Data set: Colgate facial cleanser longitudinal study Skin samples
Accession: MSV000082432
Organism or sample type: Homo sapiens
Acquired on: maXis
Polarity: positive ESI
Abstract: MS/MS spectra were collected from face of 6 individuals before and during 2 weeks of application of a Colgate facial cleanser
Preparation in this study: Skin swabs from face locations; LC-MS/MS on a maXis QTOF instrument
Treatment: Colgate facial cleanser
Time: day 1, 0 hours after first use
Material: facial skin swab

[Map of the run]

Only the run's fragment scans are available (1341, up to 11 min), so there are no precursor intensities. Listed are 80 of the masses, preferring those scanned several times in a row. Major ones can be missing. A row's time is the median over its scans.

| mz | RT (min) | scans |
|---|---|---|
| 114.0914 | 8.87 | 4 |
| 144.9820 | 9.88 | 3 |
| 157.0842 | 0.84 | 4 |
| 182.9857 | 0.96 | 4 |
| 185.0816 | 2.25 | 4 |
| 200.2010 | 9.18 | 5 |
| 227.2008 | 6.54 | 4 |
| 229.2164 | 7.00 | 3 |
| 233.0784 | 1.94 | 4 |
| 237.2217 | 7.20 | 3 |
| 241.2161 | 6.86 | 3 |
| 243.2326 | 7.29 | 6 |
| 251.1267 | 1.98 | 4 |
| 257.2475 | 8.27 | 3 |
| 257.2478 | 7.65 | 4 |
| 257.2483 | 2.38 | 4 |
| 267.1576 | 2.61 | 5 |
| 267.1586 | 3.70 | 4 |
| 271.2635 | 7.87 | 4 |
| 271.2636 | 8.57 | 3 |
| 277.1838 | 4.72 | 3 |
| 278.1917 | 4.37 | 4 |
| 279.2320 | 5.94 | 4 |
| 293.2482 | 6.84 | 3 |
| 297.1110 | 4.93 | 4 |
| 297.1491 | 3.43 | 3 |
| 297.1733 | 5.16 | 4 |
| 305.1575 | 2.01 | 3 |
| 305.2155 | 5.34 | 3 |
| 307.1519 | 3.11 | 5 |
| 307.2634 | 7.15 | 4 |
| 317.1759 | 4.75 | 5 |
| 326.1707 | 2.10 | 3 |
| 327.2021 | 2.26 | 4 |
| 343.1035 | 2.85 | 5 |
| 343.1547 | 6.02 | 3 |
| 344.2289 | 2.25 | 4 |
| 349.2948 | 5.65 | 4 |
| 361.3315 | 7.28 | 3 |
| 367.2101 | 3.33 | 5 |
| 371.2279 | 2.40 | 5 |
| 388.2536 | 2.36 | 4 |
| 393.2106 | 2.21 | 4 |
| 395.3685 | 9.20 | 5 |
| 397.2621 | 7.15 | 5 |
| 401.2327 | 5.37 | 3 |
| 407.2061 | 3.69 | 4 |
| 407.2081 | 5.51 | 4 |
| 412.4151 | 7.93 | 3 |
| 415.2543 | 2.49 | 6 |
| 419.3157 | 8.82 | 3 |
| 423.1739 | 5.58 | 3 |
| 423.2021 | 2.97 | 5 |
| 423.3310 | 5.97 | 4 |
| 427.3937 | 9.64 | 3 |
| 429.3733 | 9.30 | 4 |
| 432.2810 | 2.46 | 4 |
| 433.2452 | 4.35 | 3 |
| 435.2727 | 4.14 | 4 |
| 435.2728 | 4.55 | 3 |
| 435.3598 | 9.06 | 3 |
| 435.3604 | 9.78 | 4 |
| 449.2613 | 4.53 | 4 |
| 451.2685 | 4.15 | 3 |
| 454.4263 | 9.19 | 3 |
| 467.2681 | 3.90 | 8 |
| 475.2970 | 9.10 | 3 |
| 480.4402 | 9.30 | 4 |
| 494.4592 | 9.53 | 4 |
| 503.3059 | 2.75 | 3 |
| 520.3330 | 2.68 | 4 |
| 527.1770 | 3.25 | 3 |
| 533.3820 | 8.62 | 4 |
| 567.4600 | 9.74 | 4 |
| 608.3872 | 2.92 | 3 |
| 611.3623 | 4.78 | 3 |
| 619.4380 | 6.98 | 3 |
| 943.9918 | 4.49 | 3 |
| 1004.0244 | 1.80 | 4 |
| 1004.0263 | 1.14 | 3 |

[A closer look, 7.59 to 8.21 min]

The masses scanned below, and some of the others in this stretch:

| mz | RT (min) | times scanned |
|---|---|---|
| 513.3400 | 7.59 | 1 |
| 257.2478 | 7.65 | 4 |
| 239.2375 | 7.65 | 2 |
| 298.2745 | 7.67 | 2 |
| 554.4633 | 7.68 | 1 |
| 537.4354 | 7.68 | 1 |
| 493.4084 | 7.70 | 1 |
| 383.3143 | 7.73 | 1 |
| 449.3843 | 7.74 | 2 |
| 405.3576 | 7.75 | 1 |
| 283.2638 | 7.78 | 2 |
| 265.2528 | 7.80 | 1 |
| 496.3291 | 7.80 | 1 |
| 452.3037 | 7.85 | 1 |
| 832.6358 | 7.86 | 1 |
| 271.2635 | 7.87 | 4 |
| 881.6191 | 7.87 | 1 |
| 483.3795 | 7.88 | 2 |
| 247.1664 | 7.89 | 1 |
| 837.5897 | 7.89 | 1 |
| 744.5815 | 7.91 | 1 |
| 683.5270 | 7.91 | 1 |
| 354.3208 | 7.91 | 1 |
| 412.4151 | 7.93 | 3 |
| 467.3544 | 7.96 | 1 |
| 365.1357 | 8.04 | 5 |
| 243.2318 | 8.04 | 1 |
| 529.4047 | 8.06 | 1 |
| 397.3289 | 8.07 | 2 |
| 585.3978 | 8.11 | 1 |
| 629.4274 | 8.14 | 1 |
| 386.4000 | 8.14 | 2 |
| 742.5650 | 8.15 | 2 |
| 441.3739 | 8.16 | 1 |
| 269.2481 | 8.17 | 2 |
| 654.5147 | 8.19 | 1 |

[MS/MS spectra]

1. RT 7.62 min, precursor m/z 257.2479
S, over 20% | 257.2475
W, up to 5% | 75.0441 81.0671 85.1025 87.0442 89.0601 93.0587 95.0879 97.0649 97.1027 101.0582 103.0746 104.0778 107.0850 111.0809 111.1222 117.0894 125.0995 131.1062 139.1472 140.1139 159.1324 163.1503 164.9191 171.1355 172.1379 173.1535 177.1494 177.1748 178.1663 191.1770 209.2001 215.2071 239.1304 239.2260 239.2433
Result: Composition C16H33O2+; not identified further.

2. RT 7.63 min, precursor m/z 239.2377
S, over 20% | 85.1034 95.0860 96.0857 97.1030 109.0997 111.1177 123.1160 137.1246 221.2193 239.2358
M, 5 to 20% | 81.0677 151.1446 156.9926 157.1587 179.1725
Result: Ion C16H31O+, likely [M+H-H2O]+ of C16H32O2; structure open. A better scan would help confirm this.
Fragment ions:
  95.0860: C7H11+
  109.0997: C8H13+
  111.1177: C8H15+
  123.1160: C9H15+
  157.1587: C10H21O+ loss of C6H10
  239.2358: C16H31O+ precursor
Ranked candidates for C16H32O2 [M+H-H2O]+:
  Palmitic acid, CCCCCCCCCCCCCCCC(=O)O, p=26%
  2,3-dimethyltetradecanoic acid, CCCCCCCCCCCC(C)C(C)C(=O)O, p=6%
  3,5-dimethyl-tetradecanoic acid, CCCCCCCCCC(C)CC(C)CC(=O)O, p=3%
  other, p=65%

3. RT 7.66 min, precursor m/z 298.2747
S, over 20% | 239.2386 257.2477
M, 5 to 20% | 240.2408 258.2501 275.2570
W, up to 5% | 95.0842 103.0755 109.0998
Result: Best ion formula, uncertain: C18H36NO2+. A better scan would help confirm this.
Fragment ions:
  109.0998: C8H13+
  257.2477: C16H33O2+ loss of C2H3N

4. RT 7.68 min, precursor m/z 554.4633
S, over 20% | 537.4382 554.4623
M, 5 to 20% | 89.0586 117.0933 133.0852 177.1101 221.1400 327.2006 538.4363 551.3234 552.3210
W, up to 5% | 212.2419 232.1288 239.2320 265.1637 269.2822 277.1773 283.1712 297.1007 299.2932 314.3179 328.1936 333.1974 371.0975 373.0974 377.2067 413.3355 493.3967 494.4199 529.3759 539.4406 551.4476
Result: Tentatively CCCCCCCCCCCCCCCOCCOCCOCCOCCOCCOCCOCCO or a related isomer (C29H60O8, [M+NH4]+). Class: Organooxygen compounds.
Fragment ions:
  265.1637: C12H25O6+
  269.2822: C18H37O+
  299.2932: C19H39O2+
  327.2006: C14H31O8+
  537.4382: C29H61O8+ loss of NH3
  554.4623: C29H64NO8+ precursor

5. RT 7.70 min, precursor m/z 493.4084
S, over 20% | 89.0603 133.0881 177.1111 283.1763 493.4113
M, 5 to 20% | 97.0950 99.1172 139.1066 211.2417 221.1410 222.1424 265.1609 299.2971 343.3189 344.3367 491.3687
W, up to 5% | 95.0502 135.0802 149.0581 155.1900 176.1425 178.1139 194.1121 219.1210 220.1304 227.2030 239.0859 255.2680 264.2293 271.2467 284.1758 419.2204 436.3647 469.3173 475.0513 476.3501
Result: Best ion formula, uncertain: C27H57O7+. A better scan would help confirm this.
Fragment ions:
  95.0502: C6H7O+
  99.1172: C7H15+
  135.0802: C9H11O+
  149.0581: C9H9O2+
  211.2417: C15H31+
  219.1210: C10H19O5+
  255.2680: C17H35O+
  283.1763: C12H27O7+
  343.3189: C21H43O3+
  493.4113: C27H57O7+ precursor
Ranked candidates for C27H56O7 [M+H]+:
  CCCCCCCCCCCCCCCOCCOCCOCCOCCOCCOCCO, p=13%
  other, p=87%

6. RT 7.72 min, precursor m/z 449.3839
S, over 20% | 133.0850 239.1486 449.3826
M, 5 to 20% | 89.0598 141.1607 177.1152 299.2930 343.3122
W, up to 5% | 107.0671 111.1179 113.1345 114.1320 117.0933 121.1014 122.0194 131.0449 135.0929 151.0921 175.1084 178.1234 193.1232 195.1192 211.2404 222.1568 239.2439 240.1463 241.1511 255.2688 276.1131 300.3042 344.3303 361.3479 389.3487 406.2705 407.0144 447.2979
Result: Ion C25H53O6+, likely [M+H]+ of C25H52O6; structure open. A better scan would help confirm this.
Fragment ions:
  111.1179: C8H15+
  193.1232: C12H17O2+
  239.1486: C10H23O6+
  255.2688: C17H35O+
  299.2930: C19H39O2+
  449.3826: C25H53O6+ precursor
Ranked candidates for C25H52O6 [M+H]+:
  CCCCCCCCCCCCCCCOCCOCCOCCOCCOCCO, p=31%
  CCCCCCCCOCCOCCOCCOCCOCCOCCCCCCC, p=6%
  CCCCCCCCCCOCCOCCOCCOCCOCCOCCCCC, p=5%
  other, p=58%

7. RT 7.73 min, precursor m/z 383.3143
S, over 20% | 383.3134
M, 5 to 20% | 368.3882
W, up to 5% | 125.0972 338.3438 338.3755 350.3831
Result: Best ion formula, uncertain: C23H43O4+. A better scan would help confirm this.

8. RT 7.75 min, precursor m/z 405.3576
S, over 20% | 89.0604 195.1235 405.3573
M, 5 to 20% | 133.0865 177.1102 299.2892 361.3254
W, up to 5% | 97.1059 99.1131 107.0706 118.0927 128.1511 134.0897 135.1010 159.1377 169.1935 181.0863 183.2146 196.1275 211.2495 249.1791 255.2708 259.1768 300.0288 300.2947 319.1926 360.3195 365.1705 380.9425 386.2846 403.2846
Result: Ion C23H49O5+, likely [M+H]+ of C23H48O5; structure open. A better scan would help confirm this.
Fragment ions:
  107.0706: C4H11O3+
  135.1010: C6H15O3+
  169.1935: C12H25+
  195.1235: C8H19O5+
  405.3573: C23H49O5+ precursor
Ranked candidates for C23H48O5 [M+H]+:
  2-[2-[2-(2-pentadecoxyethoxy)ethoxy]ethoxy]ethanol, CCCCCCCCCCCCCCCOCCOCCOCCOCCO, p=24%
  1-[2-[2-[2-(2-heptoxyethoxy)ethoxy]ethoxy]ethoxy]octane, CCCCCCCCOCCOCCOCCOCCOCCCCCCC, p=5%
  1-[2-[2-[2-(2-pentoxyethoxy)ethoxy]ethoxy]ethoxy]decane, CCCCCCCCCCOCCOCCOCCOCCOCCCCC, p=5%
  2-[2-[2-(4-tridecoxybutoxy)ethoxy]ethoxy]ethanol, CCCCCCCCCCCCCOCCCCOCCOCCOCCO, p=3%
  2-[2-[2-(2-pentadecan-8-yloxyethoxy)ethoxy]ethoxy]ethanol, CCCCCCCC(CCCCCCC)OCCOCCOCCOCCO, p=3%
  other, p=60%

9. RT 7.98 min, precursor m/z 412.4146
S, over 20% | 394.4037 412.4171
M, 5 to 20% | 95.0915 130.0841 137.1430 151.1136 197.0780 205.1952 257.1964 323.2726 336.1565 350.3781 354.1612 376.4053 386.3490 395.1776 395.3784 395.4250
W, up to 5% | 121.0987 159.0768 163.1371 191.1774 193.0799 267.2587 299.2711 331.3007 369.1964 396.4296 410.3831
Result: Best ion formula, uncertain: C26H54NO2+.

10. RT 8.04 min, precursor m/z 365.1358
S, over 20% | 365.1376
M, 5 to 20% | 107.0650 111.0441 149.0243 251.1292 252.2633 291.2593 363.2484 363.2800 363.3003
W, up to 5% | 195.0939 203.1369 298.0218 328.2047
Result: Best ion formula, uncertain: C20H22NaO5+. A better scan would help confirm this.

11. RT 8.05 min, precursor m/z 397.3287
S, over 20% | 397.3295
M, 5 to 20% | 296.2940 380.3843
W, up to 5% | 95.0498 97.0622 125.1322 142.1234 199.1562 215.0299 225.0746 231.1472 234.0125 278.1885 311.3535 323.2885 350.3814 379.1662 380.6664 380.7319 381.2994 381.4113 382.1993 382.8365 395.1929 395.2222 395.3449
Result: Best ion formula, uncertain: C24H45O4+. A better scan would help confirm this.

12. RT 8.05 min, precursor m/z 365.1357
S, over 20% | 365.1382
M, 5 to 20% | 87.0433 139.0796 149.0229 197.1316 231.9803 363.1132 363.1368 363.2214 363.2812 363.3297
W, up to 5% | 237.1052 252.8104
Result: Best ion formula, uncertain: C20H22NaO5+. A better scan would help confirm this.

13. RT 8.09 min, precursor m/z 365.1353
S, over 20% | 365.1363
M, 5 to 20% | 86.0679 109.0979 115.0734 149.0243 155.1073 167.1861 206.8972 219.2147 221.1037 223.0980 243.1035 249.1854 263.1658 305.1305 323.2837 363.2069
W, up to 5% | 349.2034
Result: Best ion formula, uncertain: C20H22NaO5+. A better scan would help confirm this.

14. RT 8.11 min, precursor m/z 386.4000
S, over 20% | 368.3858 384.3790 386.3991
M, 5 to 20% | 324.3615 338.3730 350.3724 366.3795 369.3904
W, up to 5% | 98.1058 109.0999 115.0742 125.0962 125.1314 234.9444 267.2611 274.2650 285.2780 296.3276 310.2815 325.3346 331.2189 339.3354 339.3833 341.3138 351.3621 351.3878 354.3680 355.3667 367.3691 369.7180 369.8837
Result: Best ion formula, uncertain: C24H52NO2+.

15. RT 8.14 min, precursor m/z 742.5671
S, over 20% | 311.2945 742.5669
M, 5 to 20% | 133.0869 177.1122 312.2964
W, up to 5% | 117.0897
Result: Tentatively CCCCCCCCCCCCCCCCCC(=O)OCCOCCOCCOCCOCCOCCOCCOCCOCCOCCO or a related isomer (C38H76O12, [M+NH4]+). Class: Fatty Acyls.
Fragment ions:
  133.0869: C6H13O3+
  177.1122: C8H17O4+
  311.2945: C20H39O2+
  742.5669: C38H80NO12+ precursor

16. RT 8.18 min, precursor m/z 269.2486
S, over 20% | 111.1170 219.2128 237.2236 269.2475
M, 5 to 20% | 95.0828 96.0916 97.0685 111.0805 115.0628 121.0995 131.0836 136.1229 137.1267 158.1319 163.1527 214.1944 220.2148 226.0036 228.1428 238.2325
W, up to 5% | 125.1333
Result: Best ion formula, uncertain: C17H33O2+.

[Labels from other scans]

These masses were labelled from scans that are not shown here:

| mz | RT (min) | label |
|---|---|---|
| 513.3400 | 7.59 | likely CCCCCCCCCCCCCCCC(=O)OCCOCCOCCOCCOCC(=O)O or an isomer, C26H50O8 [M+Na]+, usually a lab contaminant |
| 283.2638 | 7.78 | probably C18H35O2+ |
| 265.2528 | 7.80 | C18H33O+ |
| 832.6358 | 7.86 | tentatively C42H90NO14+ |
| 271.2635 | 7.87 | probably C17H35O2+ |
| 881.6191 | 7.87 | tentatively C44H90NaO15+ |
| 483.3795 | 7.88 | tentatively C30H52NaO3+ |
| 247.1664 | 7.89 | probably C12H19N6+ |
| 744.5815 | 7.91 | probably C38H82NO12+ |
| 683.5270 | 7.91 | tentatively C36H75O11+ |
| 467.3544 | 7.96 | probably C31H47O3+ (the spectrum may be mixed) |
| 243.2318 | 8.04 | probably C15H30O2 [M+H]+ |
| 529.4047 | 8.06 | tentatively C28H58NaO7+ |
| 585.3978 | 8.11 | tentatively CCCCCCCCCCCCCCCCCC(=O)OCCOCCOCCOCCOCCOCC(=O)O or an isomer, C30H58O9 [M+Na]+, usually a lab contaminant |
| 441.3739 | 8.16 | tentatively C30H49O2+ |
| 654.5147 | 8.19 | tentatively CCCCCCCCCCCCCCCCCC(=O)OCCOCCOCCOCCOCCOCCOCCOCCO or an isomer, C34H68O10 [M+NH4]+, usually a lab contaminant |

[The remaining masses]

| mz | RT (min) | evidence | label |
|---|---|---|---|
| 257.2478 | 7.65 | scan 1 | probably C16H33O2+ |
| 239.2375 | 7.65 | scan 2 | probably C16H32O2 [M+H-H2O]+ |
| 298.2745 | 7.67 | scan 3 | tentatively C18H36NO2+ |
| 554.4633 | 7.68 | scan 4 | tentatively CCCCCCCCCCCCCCCOCCOCCOCCOCCOCCOCCOCCO or an isomer, C29H60O8 [M+NH4]+, usually a lab contaminant |
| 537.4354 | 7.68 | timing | probably [M+H]+ of the molecule that gives 554.4633 (tentatively CCCCCCCCCCCCCCCOCCOCCOCCOCCOCCOCCOCCO or an isomer), usually a lab contaminant |
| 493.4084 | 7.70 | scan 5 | tentatively C27H57O7+ |
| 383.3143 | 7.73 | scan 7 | tentatively C23H43O4+ |
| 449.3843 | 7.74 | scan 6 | probably C25H52O6 [M+H]+ |
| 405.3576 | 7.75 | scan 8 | probably C23H48O5 [M+H]+ |
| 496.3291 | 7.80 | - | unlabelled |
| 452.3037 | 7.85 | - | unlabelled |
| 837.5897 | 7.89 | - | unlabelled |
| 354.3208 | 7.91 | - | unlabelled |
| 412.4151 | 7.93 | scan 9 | tentatively C26H54NO2+ |
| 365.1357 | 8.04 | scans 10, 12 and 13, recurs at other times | tentatively C20H22NaO5+ (perhaps background, or a peak's tail) |
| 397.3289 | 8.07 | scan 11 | tentatively C24H45O4+ |
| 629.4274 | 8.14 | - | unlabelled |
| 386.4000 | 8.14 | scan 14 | tentatively C24H52NO2+ |
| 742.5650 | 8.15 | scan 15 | tentatively CCCCCCCCCCCCCCCCCC(=O)OCCOCCOCCOCCOCCOCCOCCOCCOCCOCCO or an isomer, C38H76O12 [M+NH4]+, usually a lab contaminant |
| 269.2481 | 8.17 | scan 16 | tentatively C17H33O2+ |

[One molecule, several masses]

- At 7.68 min, 2 masses probably come from one molecule, tentatively CCCCCCCCCCCCCCCOCCOCCOCCOCCOCCOCCOCCO or an isomer (C29H60O8), usually a lab contaminant: 554.4633 [M+NH4]+ and 537.4354 [M+H]+.